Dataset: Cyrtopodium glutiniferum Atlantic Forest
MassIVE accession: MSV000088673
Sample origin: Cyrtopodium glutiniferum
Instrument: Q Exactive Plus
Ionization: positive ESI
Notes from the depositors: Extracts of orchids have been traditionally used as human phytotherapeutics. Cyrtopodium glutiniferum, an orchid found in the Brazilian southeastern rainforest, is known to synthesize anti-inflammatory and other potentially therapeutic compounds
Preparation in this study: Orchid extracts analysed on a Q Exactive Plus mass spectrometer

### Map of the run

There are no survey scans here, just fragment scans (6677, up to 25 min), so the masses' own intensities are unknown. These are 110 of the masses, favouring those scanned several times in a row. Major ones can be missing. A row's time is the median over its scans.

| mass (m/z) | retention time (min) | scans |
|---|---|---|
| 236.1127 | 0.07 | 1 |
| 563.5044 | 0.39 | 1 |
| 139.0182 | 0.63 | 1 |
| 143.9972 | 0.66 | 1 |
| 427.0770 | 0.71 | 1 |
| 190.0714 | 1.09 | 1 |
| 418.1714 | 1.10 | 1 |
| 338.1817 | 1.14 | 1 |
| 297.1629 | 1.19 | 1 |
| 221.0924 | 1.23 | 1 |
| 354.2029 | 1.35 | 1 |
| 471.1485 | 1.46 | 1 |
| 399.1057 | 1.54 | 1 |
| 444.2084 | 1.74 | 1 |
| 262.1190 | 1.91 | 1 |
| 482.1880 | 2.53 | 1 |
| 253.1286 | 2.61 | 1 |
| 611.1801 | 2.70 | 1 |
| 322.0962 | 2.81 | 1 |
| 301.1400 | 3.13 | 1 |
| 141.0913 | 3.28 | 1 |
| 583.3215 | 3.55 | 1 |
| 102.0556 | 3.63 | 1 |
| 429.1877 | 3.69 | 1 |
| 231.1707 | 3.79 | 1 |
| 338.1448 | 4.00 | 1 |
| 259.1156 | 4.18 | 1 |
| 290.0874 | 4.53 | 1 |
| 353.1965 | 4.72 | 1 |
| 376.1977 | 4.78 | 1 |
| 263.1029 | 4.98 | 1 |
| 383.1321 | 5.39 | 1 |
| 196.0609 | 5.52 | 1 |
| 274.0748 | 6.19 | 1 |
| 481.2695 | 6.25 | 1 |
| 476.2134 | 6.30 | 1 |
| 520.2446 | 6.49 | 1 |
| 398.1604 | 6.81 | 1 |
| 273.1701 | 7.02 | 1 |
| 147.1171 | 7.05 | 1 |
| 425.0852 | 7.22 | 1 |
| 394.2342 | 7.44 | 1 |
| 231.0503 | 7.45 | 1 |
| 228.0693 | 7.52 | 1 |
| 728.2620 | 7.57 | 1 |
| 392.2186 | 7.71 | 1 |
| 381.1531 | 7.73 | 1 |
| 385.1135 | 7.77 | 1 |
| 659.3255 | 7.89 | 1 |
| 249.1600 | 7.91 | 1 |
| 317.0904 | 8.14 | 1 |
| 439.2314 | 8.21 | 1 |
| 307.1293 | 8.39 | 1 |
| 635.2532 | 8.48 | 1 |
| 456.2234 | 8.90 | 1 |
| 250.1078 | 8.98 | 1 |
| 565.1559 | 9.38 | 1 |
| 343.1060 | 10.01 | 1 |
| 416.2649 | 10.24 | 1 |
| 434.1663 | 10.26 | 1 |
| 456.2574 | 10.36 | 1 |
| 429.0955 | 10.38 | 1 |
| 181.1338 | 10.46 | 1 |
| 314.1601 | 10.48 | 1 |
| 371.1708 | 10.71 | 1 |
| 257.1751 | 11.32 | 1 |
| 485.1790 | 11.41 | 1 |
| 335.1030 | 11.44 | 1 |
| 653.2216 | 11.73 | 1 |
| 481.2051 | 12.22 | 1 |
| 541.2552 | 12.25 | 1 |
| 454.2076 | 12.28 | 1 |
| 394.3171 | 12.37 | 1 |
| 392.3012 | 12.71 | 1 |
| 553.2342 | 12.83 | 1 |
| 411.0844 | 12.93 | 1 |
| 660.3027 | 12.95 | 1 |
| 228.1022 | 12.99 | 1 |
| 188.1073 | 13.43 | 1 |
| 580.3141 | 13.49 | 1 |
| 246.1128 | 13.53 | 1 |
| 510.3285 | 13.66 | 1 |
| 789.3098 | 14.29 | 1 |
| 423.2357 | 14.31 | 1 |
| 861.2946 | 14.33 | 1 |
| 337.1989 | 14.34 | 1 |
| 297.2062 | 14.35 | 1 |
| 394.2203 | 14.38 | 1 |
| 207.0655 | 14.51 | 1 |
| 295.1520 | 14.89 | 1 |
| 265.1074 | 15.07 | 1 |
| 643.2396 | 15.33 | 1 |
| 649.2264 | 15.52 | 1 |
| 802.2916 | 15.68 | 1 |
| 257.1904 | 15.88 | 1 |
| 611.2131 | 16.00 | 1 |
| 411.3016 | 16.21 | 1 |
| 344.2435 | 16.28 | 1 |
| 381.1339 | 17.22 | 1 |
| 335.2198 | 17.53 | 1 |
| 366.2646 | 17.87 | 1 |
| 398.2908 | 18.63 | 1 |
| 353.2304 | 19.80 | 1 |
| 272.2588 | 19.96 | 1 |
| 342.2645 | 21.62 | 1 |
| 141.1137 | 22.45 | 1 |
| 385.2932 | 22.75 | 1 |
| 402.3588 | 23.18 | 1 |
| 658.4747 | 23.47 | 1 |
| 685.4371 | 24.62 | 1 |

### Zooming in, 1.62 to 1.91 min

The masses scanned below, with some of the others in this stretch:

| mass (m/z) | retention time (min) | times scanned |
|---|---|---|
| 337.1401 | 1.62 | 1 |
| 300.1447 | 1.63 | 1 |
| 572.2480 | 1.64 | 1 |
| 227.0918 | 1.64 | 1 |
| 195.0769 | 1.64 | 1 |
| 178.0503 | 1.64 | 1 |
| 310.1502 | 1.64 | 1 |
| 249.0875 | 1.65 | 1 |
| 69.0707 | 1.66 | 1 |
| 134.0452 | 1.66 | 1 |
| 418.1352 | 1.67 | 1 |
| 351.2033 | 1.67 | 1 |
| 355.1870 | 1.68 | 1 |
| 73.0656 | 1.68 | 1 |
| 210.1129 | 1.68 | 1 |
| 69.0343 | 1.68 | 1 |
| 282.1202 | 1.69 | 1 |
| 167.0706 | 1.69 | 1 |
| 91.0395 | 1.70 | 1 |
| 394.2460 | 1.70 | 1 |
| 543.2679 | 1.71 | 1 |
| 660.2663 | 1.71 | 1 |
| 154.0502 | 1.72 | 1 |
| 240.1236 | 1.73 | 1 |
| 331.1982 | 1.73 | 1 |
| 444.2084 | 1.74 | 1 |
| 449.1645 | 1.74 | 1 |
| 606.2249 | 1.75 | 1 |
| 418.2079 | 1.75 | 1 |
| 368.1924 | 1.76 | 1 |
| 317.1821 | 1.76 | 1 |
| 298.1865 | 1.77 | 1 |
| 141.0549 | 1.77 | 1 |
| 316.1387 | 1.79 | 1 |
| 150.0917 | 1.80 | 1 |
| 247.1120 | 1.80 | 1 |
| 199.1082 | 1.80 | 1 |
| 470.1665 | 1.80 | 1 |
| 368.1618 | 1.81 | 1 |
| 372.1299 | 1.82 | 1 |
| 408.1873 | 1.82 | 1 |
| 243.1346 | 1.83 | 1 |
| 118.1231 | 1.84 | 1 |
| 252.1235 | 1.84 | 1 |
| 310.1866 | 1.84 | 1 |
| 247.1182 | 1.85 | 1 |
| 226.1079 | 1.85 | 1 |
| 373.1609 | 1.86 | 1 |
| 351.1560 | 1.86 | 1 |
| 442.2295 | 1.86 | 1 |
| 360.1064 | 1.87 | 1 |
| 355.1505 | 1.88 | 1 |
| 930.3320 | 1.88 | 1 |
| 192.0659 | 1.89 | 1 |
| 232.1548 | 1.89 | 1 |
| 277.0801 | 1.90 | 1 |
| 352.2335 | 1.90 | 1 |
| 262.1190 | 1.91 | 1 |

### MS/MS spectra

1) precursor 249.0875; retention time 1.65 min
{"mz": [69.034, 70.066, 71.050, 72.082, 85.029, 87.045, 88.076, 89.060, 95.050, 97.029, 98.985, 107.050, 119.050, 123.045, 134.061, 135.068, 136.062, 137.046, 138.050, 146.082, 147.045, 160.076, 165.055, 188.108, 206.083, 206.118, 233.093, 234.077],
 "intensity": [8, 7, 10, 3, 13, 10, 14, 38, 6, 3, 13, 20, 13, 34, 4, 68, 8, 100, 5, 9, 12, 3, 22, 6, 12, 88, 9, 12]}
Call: Ion formula probably C12H13N2O4+.
Candidates for C12H12N2O4 [M+H]+, with the chance of each:
  0.04 5-[(2,5-dimethoxyphenyl)methylidene]imidazolidine-2,4-dione, COc1ccc(OC)c(C=C2NC(=O)NC2=O)c1
  0.04 4-[2-(2,4-dioxopentan-3-ylidene)hydrazinyl]benzoic acid, CC(=O)C(=NNc1ccc(C(=O)O)cc1)C(C)=O
  0.03 4-[(2-hydroxy-4-oxopent-2-en-3-yl)diazenyl]benzoic acid, CC(=O)C(N=Nc1ccc(C(=O)O)cc1)=C(C)O
  0.89 other
Fragment ions:
  69.034 C4H5O+
  70.066 C4H8N+
  71.050 C4H7O+
  85.029 C4H5O2+
  87.045 C4H7O2+
  89.060 C4H9O2+
  95.050 C6H7O+
  107.050 C7H7O+
  119.050 C8H7O+
  123.045 C7H7O2+
  135.068 C8H9NO+•
  147.045 C9H7O2+
  165.055 C9H9O3+
  206.083 C11H12NO3+

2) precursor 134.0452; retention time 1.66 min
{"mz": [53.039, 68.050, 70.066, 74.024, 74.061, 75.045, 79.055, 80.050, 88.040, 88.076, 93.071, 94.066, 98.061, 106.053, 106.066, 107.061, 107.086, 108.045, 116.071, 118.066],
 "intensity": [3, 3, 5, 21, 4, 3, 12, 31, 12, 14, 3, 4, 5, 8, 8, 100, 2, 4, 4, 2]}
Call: Ion formula C4H8NO4+; adduct and structure open. Much of the strong signal is not assigned to this ion.

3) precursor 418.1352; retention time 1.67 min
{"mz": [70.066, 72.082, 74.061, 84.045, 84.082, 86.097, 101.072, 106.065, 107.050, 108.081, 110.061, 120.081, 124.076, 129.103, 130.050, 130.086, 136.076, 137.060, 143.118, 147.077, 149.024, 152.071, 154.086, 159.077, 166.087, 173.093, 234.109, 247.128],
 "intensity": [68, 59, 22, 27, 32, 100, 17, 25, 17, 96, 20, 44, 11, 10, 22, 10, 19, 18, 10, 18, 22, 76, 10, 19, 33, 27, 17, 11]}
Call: By mass alone: 173.093 C7H13N2O3+, 159.077 C6H11N2O3+, 149.024 C8H5O3+, 147.077 C5H11N2O3+, 143.118 C7H15N2O+, 136.076 C8H10NO+, 130.050 C5H8NO3+, 129.103 C6H13N2O+, 124.076 C7H10NO+, 120.081 C8H10N+, 110.061 C6H8NO+, 108.081 C7H10N+, 107.050 C7H7O+, 106.065 C7H8N+, 101.072 C4H9N2O+, 86.097 C5H12N+, 84.082 C5H10N+, 84.045 C4H6NO+, 74.061 C3H8NO+, 72.082 C4H10N+, 70.066 C4H8N+. Commonly read as 149.024 (phthalate), 136.076 (tyrosine immonium), 120.081 (phenylalanine immonium), though other structures fit.

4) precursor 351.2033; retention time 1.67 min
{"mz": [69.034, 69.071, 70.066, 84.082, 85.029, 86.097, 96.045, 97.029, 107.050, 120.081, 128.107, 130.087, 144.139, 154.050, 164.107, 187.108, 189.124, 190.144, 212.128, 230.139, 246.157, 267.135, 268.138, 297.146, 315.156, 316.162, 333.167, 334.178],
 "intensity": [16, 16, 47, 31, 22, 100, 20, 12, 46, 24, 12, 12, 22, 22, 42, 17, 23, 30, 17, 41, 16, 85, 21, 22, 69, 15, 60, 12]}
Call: Mass differences fit NH3 to 334.178. By mass alone: 154.050 C7H8NO3+, 144.139 C8H18NO+, 130.087 C6H12NO2+, 128.107 C7H14NO+, 120.081 C8H10N+, 107.050 C7H7O+, 97.029 C5H5O2+, 96.045 C5H6NO+, 86.097 C5H12N+, 85.029 C4H5O2+, 84.082 C5H10N+, 70.066 C4H8N+, 69.071 C5H9+, 69.034 C4H5O+. Commonly read as 120.081 (phenylalanine immonium), 86.097 (leucine or isoleucine immonium), 84.082 (lysine or pipecolate immonium), though other structures fit.

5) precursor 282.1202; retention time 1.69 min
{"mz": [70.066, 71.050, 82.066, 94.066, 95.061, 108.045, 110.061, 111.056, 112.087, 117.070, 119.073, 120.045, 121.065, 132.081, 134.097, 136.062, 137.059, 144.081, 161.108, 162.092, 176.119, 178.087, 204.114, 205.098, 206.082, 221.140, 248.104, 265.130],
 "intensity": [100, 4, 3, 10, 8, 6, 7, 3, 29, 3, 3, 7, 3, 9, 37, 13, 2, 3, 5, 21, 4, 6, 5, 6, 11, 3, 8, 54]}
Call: Ion formula probably C11H16N5O4+.
Fragment ions:
  70.066 C4H8N+
  94.066 C6H8N+
  95.061 C5H7N2+
  108.045 C6H6NO+
  110.061 C6H8NO+
  112.087 C5H10N3+
  120.045 C7H6NO+
  132.081 C9H10N+
  134.097 C9H12N+
  136.062 C5H6N5+
  161.108 C10H13N2+
  176.119 C10H14N3+

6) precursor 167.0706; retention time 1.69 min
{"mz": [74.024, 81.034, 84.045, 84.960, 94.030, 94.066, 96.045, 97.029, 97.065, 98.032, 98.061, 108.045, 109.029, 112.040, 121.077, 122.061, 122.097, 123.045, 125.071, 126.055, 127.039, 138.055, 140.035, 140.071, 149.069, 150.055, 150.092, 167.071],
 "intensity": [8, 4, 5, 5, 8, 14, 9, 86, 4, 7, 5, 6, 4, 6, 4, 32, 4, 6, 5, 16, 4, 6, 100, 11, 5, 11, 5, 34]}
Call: Likely formula C9H10O3 ([M+H]+, ion C9H11O3+).

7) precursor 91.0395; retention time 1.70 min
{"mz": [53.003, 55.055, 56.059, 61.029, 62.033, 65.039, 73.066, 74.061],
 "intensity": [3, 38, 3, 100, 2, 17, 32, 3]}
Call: Mass differences fit CH2O to 61.029.

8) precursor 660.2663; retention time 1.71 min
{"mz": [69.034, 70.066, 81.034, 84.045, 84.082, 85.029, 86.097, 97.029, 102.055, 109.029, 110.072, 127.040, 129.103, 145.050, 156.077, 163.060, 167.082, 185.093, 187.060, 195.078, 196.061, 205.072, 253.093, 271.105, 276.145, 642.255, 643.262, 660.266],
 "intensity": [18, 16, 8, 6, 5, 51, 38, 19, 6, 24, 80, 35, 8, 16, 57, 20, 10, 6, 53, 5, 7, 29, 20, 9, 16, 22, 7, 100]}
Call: By mass alone: 156.077 C6H10N3O2+, 145.050 C6H9O4+, 129.103 C6H13N2O+, 127.040 C6H7O3+, 110.072 C5H8N3+, 109.029 C6H5O2+, 102.055 C4H8NO2+, 97.029 C5H5O2+, 86.097 C5H12N+, 85.029 C4H5O2+, 84.082 C5H10N+, 84.045 C4H6NO+, 81.034 C5H5O+, 70.066 C4H8N+, 69.034 C4H5O+. Commonly read as 110.072 (histidine immonium), 86.097 (leucine or isoleucine immonium), 70.066 (proline immonium), though other structures fit.

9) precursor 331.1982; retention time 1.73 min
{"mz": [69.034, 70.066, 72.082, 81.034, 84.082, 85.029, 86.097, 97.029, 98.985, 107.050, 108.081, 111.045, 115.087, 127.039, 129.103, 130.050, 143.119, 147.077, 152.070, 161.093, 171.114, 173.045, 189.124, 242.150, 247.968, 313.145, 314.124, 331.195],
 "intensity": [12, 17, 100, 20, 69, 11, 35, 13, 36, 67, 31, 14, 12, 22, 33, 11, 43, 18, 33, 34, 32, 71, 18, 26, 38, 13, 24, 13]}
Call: Ion formula probably C14H27N4O5+. This spectrum alone may not be enough to confirm it.
Fragment ions:
  69.034 C4H5O+
  70.066 C4H8N+
  72.082 C4H10N+
  81.034 C5H5O+
  84.082 C5H10N+
  85.029 C4H5O2+
  86.097 C5H12N+
  97.029 C5H5O2+
  107.050 C7H7O+
  108.081 C7H10N+
  111.045 C6H7O2+
  115.087 C5H11N2O+
  127.039 C6H7O3+
  129.103 C6H13N2O+
  130.050 C5H8NO3+
  143.119 C7H15N2O+
  147.077 C5H11N2O3+
  152.070 C6H8N4O+•
  161.093 C6H13N2O3+
  171.114 C8H15N2O2+
  173.045 C7H9O5+
  189.124 C8H17N2O3+

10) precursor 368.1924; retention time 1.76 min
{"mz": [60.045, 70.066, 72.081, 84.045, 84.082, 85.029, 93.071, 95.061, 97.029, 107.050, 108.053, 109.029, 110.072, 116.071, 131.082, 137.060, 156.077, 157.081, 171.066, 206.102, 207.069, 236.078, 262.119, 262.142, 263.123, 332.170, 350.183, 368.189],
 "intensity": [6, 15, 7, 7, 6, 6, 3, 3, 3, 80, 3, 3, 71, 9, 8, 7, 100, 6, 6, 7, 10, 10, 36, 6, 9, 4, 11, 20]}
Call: Mass differences fit H2O to 350.183. By mass alone: 156.077 C6H10N3O2+, 131.082 C5H11N2O2+, 116.071 C5H10NO2+, 110.072 C5H8N3+, 107.050 C7H7O+, 85.029 C4H5O2+, 84.082 C5H10N+, 84.045 C4H6NO+, 72.081 C4H10N+, 70.066 C4H8N+. Commonly read as 110.072 (histidine immonium), 70.066 (proline immonium), though other structures fit.

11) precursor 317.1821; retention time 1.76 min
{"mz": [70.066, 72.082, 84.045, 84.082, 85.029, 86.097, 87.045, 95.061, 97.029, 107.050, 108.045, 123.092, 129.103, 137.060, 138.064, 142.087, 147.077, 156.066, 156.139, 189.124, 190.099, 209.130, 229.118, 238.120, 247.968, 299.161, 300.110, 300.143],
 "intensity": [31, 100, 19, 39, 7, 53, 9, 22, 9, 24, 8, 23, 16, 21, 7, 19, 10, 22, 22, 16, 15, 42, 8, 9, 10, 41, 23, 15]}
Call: By mass alone: 147.077 C5H11N2O3+, 142.087 C7H12NO2+, 129.103 C6H13N2O+, 123.092 C7H11N2+, 108.045 C6H6NO+, 107.050 C7H7O+, 97.029 C5H5O2+, 95.061 C5H7N2+, 87.045 C4H7O2+, 86.097 C5H12N+, 85.029 C4H5O2+, 84.082 C5H10N+, 84.045 C4H6NO+, 72.082 C4H10N+. Commonly read as 86.097 (leucine or isoleucine immonium), 84.082 (lysine or pipecolate immonium), 84.045 (glutamate or glutamine fragment), though other structures fit.

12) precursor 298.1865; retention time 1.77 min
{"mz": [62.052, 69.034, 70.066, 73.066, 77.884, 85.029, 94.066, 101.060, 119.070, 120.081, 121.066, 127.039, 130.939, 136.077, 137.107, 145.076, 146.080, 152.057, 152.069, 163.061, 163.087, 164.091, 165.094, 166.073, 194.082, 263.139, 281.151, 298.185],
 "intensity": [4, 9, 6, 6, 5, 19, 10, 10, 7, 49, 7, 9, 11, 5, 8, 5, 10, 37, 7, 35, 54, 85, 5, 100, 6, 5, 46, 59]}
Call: Ion formula probably C12H28NO7+. Another ion of the same compound would help confirm this.

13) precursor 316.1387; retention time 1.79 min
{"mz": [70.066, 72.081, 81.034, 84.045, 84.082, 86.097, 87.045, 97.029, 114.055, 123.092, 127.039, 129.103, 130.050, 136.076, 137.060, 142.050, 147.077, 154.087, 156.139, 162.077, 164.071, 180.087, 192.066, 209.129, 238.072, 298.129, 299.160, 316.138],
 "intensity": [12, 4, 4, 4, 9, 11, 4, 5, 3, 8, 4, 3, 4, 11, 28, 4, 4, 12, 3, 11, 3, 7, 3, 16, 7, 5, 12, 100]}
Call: Mass differences fit H2O to 298.129, C6H10O5 to 154.087, C6H12O6 to 136.076. By mass alone: 156.139 C9H18NO+, 154.087 C8H12NO2+, 147.077 C5H11N2O3+, 142.050 C6H8NO3+, 136.076 C8H10NO+, 129.103 C6H13N2O+, 127.039 C6H7O3+, 123.092 C7H11N2+, 114.055 C5H8NO2+, 97.029 C5H5O2+, 87.045 C4H7O2+, 86.097 C5H12N+, 84.082 C5H10N+, 84.045 C4H6NO+, 81.034 C5H5O+, 72.081 C4H10N+, 70.066 C4H8N+. Commonly read as 136.076 (tyrosine immonium), 86.097 (leucine or isoleucine immonium), 84.082 (lysine or pipecolate immonium), though other structures fit.

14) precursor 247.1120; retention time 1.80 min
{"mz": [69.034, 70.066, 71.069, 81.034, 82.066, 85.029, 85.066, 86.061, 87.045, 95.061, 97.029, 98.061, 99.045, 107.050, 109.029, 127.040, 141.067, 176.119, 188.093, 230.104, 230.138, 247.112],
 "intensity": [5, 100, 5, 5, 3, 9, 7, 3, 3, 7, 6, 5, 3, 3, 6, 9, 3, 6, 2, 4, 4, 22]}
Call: Ion formula probably C10H19N2O3S+. This spectrum alone may not be enough to confirm it.
Candidates for C10H18N2O3S [M+H]+, with the chance of each:
  0.31 Prolyl-Methionine, CSCCC(NC(=O)C1CCCN1)C(=O)O
  0.69 other
Fragment ions:
  69.034 C4H5O+
  70.066 C4H8N+
  81.034 C5H5O+
  85.029 C4H5O2+
  85.066 C5H9O+
  95.061 C5H7N2+
  97.029 C5H5O2+
  98.061 C5H8NO+
  109.029 C6H5O2+
  127.040 C6H7O3+
  247.112 precursor

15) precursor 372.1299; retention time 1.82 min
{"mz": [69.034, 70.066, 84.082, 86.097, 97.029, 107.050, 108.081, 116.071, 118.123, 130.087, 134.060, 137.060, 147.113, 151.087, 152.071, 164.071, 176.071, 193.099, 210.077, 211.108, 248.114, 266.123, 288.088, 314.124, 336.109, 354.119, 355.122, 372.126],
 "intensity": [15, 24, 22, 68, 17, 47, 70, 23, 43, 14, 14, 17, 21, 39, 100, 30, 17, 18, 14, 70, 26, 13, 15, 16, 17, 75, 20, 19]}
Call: Likely formula C16H21NO9 ([M+H]+, ion C16H22NO9+).
Fragment ions:
  69.034 C4H5O+
  70.066 C4H8N+
  84.082 C5H10N+
  86.097 C5H12N+
  97.029 C5H5O2+
  107.050 C7H7O+
  108.081 C7H10N+
  116.071 C5H10NO2+
  118.123 C6H16NO+
  130.087 C6H12NO2+
  134.060 C8H8NO+
  137.060 C8H9O2+
  152.071 C8H10NO2+
  164.071 C9H10NO2+
  176.071 C10H10NO2+
  210.077 C10H12NO4+
  248.114 C10H18NO6+
  288.088 C15H14NO5+
  314.124 C14H20NO7+
  336.109 C16H18NO7+
  354.119 C16H20NO8+

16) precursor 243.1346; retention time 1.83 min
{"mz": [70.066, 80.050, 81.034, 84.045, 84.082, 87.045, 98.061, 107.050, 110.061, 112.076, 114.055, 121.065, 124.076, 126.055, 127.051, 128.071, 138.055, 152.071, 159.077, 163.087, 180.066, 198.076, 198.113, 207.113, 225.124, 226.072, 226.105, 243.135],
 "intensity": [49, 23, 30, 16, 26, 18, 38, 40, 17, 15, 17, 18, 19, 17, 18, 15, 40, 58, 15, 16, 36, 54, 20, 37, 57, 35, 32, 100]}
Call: Ion formula C11H19N2O4+; adduct and structure open.
Candidates, with the chance of each:
  0.29 Etilevodopa, CCOC(=O)C(N)Cc1ccc(O)c(O)c1 as [M+NH4]+
  0.03 Bicycloamid, CCCC1C(O)=NC2CCC(O)=NC2(O)C1O as [M+H]+
  0.68 other
Fragment ions:
  70.066 C4H8N+
  80.050 C5H6N+
  81.034 C5H5O+
  84.045 C4H6NO+
  84.082 C5H10N+
  87.045 C4H7O2+
  98.061 C5H8NO+
  107.050 C7H7O+
  110.061 C6H8NO+
  112.076 C6H10NO+
  114.055 C5H8NO2+
  121.065 C8H9O+
  124.076 C7H10NO+
  126.055 C6H8NO2+
  127.051 C5H7N2O2+
  128.071 C6H10NO2+
  138.055 C7H8NO2+
  152.071 C8H10NO2+
  159.077 C6H11N2O3+
  163.087 C9H11N2O+
  180.066 C9H10NO3+
  198.113 C10H16NO3+
  207.113 C11H15N2O2+
  225.124 C11H17N2O3+
  243.135 precursor

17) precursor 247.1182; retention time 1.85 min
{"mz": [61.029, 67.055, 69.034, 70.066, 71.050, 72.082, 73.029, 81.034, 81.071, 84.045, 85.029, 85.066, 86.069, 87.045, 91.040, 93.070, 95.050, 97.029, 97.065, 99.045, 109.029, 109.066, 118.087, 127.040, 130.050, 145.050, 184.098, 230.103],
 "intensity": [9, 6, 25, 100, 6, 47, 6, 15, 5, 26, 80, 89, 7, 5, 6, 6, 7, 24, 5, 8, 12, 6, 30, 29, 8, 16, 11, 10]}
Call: Mass differences fit C6H10O5 to 85.066. By mass alone: 145.050 C6H9O4+, 127.040 C6H7O3+, 118.087 C5H12NO2+, 109.066 C7H9O+, 99.045 C5H7O2+, 97.065 C6H9O+, 97.029 C5H5O2+, 95.050 C6H7O+, 93.070 C7H9+, 91.040 C3H7O3+, 87.045 C4H7O2+, 85.066 C5H9O+, 85.029 C4H5O2+, 84.045 C4H6NO+, 81.071 C6H9+, 81.034 C5H5O+, 73.029 C3H5O2+, 72.082 C4H10N+, 71.050 C4H7O+, 70.066 C4H8N+, 69.034 C4H5O+. Commonly read as 84.045 (glutamate or glutamine fragment), 70.066 (proline immonium), though other structures fit.

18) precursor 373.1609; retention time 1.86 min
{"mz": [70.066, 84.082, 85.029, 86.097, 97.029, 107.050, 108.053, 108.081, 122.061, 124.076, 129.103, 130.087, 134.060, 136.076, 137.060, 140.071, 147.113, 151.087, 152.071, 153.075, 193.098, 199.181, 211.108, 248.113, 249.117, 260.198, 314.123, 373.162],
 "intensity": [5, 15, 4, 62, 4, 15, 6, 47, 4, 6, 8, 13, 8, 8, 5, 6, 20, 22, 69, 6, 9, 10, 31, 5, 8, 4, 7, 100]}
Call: Ion formula probably C16H25N2O8+. Another ion of the same compound would help confirm this.
Fragment ions:
  70.066 C4H8N+
  84.082 C5H10N+
  85.029 C4H5O2+
  86.097 C5H12N+
  97.029 C5H5O2+
  107.050 C7H7O+
  108.081 C7H10N+
  122.061 C7H8NO+
  124.076 C7H10NO+
  129.103 C6H13N2O+
  130.087 C6H12NO2+
  134.060 C8H8NO+
  136.076 C8H10NO+
  137.060 C8H9O2+
  140.071 C7H10NO2+
  147.113 C6H15N2O2+
  151.087 C8H11N2O+
  152.071 C8H10NO2+
  193.098 C10H13N2O2+
  211.108 C10H15N2O3+
  248.113 C10H18NO6+
  373.162 precursor

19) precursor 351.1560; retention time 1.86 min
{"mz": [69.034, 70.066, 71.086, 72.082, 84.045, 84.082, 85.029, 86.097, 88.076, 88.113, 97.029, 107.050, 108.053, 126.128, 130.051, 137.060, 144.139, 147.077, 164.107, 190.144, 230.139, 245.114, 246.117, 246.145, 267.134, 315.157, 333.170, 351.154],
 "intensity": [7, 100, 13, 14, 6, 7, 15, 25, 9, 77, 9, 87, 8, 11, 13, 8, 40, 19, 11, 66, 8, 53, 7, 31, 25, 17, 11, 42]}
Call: Formula candidates: C17H23N2O6+ 0.53. Top candidate: [M+H]+ of C17H22N2O6. Assuming C17H23N2O6+: peaks explained: 267.134 C13H19N2O4+, 245.114 C10H17N2O5+, 164.107 C10H14NO+, 147.077 C5H11N2O3+, 144.139 C8H18NO+, 137.060 C8H9O2+, 130.051 C5H8NO3+, 126.128 C8H16N+, 107.050 C7H7O+, 97.029 C5H5O2+, 88.113 C5H14N+, 88.076 C4H10NO+, 86.097 C5H12N+, 85.029 C4H5O2+, 84.082 C5H10N+, 84.045 C4H6NO+, 72.082 C4H10N+, 71.086 C5H11+, 70.066 C4H8N+, 69.034 C4H5O+.

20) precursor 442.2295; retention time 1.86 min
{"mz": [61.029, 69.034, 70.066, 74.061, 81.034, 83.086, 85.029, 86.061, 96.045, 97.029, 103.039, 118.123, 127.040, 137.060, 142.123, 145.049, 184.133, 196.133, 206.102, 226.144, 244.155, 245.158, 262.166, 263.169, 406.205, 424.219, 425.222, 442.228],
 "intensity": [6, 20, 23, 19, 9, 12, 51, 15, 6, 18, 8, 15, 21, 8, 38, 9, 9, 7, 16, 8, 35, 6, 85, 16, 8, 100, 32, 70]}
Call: Mass differences fit H2O to 424.219, C6H12O6 to 262.166, C12H20O10 to 118.123. By mass alone: 142.123 C8H16NO+, 127.040 C6H7O3+, 118.123 C6H16NO+, 103.039 C4H7O3+, 97.029 C5H5O2+, 96.045 C5H6NO+, 86.061 C4H8NO+, 85.029 C4H5O2+, 83.086 C6H11+, 81.034 C5H5O+, 74.061 C3H8NO+, 69.034 C4H5O+, 61.029 C2H5O2+.

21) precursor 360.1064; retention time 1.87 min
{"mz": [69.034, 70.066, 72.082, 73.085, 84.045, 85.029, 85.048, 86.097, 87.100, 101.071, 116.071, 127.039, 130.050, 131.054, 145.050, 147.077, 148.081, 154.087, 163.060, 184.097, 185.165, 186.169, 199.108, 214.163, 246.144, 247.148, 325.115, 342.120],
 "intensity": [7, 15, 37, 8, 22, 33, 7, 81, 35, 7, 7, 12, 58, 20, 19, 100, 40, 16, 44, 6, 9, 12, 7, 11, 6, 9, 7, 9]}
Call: By mass alone: 154.087 C8H12NO2+, 147.077 C5H11N2O3+, 130.050 C5H8NO3+, 127.039 C6H7O3+, 116.071 C5H10NO2+, 101.071 C4H9N2O+, 86.097 C5H12N+, 85.029 C4H5O2+, 84.045 C4H6NO+, 72.082 C4H10N+, 70.066 C4H8N+, 69.034 C4H5O+. Commonly read as 86.097 (leucine or isoleucine immonium), 84.045 (glutamate or glutamine fragment), though other structures fit.

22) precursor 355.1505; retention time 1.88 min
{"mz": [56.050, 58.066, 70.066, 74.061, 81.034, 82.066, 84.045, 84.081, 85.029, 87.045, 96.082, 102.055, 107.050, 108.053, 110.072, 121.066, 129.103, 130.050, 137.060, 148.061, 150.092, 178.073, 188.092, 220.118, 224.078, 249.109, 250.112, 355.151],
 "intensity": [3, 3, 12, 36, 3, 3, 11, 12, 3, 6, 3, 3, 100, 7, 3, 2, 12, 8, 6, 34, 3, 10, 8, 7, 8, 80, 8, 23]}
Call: Likely formula C16H22N2O7 ([M+H]+, ion C16H23N2O7+).
Fragment ions:
  70.066 C4H8N+
  74.061 C3H8NO+
  84.045 C4H6NO+
  84.081 C5H10N+
  87.045 C4H7O2+
  107.050 C7H7O+
  129.103 C6H13N2O+
  130.050 C5H8NO3+
  137.060 C8H9O2+
  148.061 C5H10NO4+
  178.073 C6H12NO5+
  188.092 C8H14NO4+
  220.118 C9H18NO5+
  224.078 C7H14NO7+
  249.109 C9H17N2O6+
  355.151 precursor

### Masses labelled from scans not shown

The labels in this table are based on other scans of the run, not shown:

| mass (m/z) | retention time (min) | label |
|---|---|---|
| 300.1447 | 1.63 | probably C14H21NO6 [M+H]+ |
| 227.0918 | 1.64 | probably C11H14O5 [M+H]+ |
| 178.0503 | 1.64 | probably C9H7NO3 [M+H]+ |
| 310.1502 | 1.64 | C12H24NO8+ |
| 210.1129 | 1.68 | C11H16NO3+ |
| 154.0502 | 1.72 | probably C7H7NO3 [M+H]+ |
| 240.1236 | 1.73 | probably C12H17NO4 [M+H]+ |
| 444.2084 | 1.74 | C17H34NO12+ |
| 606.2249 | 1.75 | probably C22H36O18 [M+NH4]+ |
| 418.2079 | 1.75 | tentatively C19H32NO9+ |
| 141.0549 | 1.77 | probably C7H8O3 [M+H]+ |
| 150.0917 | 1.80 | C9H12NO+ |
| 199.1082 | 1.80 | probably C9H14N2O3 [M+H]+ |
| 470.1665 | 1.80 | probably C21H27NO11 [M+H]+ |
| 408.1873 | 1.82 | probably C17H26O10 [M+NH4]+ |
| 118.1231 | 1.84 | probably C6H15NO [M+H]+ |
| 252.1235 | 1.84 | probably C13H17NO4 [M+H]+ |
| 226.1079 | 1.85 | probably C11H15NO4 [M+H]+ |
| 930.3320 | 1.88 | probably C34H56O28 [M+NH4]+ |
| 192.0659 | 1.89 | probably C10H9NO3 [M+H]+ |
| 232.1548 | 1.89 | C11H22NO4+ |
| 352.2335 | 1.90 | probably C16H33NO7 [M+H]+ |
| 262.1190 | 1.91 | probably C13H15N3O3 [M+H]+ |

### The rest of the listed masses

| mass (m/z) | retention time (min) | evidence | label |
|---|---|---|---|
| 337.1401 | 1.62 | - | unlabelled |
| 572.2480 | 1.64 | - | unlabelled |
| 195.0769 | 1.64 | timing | probably [M+NH4]+ of the molecule that gives 178.0503 (C9H7NO3) |
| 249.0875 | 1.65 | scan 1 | tentatively C12H13N2O4+ |
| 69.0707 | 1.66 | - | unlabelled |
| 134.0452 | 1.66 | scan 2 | probably C4H8NO4+ (the spectrum may be mixed) |
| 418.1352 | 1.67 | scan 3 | unlabelled |
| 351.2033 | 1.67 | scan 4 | unlabelled |
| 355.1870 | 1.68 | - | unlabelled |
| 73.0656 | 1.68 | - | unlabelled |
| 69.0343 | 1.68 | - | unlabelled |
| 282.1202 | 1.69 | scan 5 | tentatively C11H16N5O4+ |
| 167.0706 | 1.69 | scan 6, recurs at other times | probably C9H10O3 [M+H]+ (perhaps background, or a peak's tail) |
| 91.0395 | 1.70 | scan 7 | unlabelled |
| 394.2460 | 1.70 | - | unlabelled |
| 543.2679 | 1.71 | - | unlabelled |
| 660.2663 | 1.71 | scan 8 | unlabelled |
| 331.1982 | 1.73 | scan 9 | tentatively C14H27N4O5+ |
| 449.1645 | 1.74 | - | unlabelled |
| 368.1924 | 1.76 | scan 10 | unlabelled |
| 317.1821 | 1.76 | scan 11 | unlabelled |
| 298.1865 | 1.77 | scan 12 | tentatively C12H28NO7+ |
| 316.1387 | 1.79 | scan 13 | unlabelled |
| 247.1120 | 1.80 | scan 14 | tentatively C10H19N2O3S+ |
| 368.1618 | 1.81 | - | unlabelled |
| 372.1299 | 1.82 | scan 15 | probably C16H21NO9 [M+H]+ |
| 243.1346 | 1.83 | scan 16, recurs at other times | C11H19N2O4+ (perhaps background, or a peak's tail) |
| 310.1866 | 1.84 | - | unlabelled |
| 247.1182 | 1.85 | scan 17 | unlabelled |
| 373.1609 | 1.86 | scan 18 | tentatively C16H25N2O8+ |
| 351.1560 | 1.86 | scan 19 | unlabelled |
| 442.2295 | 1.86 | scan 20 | unlabelled |
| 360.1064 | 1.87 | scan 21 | unlabelled |
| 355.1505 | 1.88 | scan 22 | probably C16H22N2O7 [M+H]+ |
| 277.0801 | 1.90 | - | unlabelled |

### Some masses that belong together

- At 1.64 min, 2 masses probably come from one molecule, C9H7NO3: 178.0503 [M+H]+ and 195.0769 [M+NH4]+.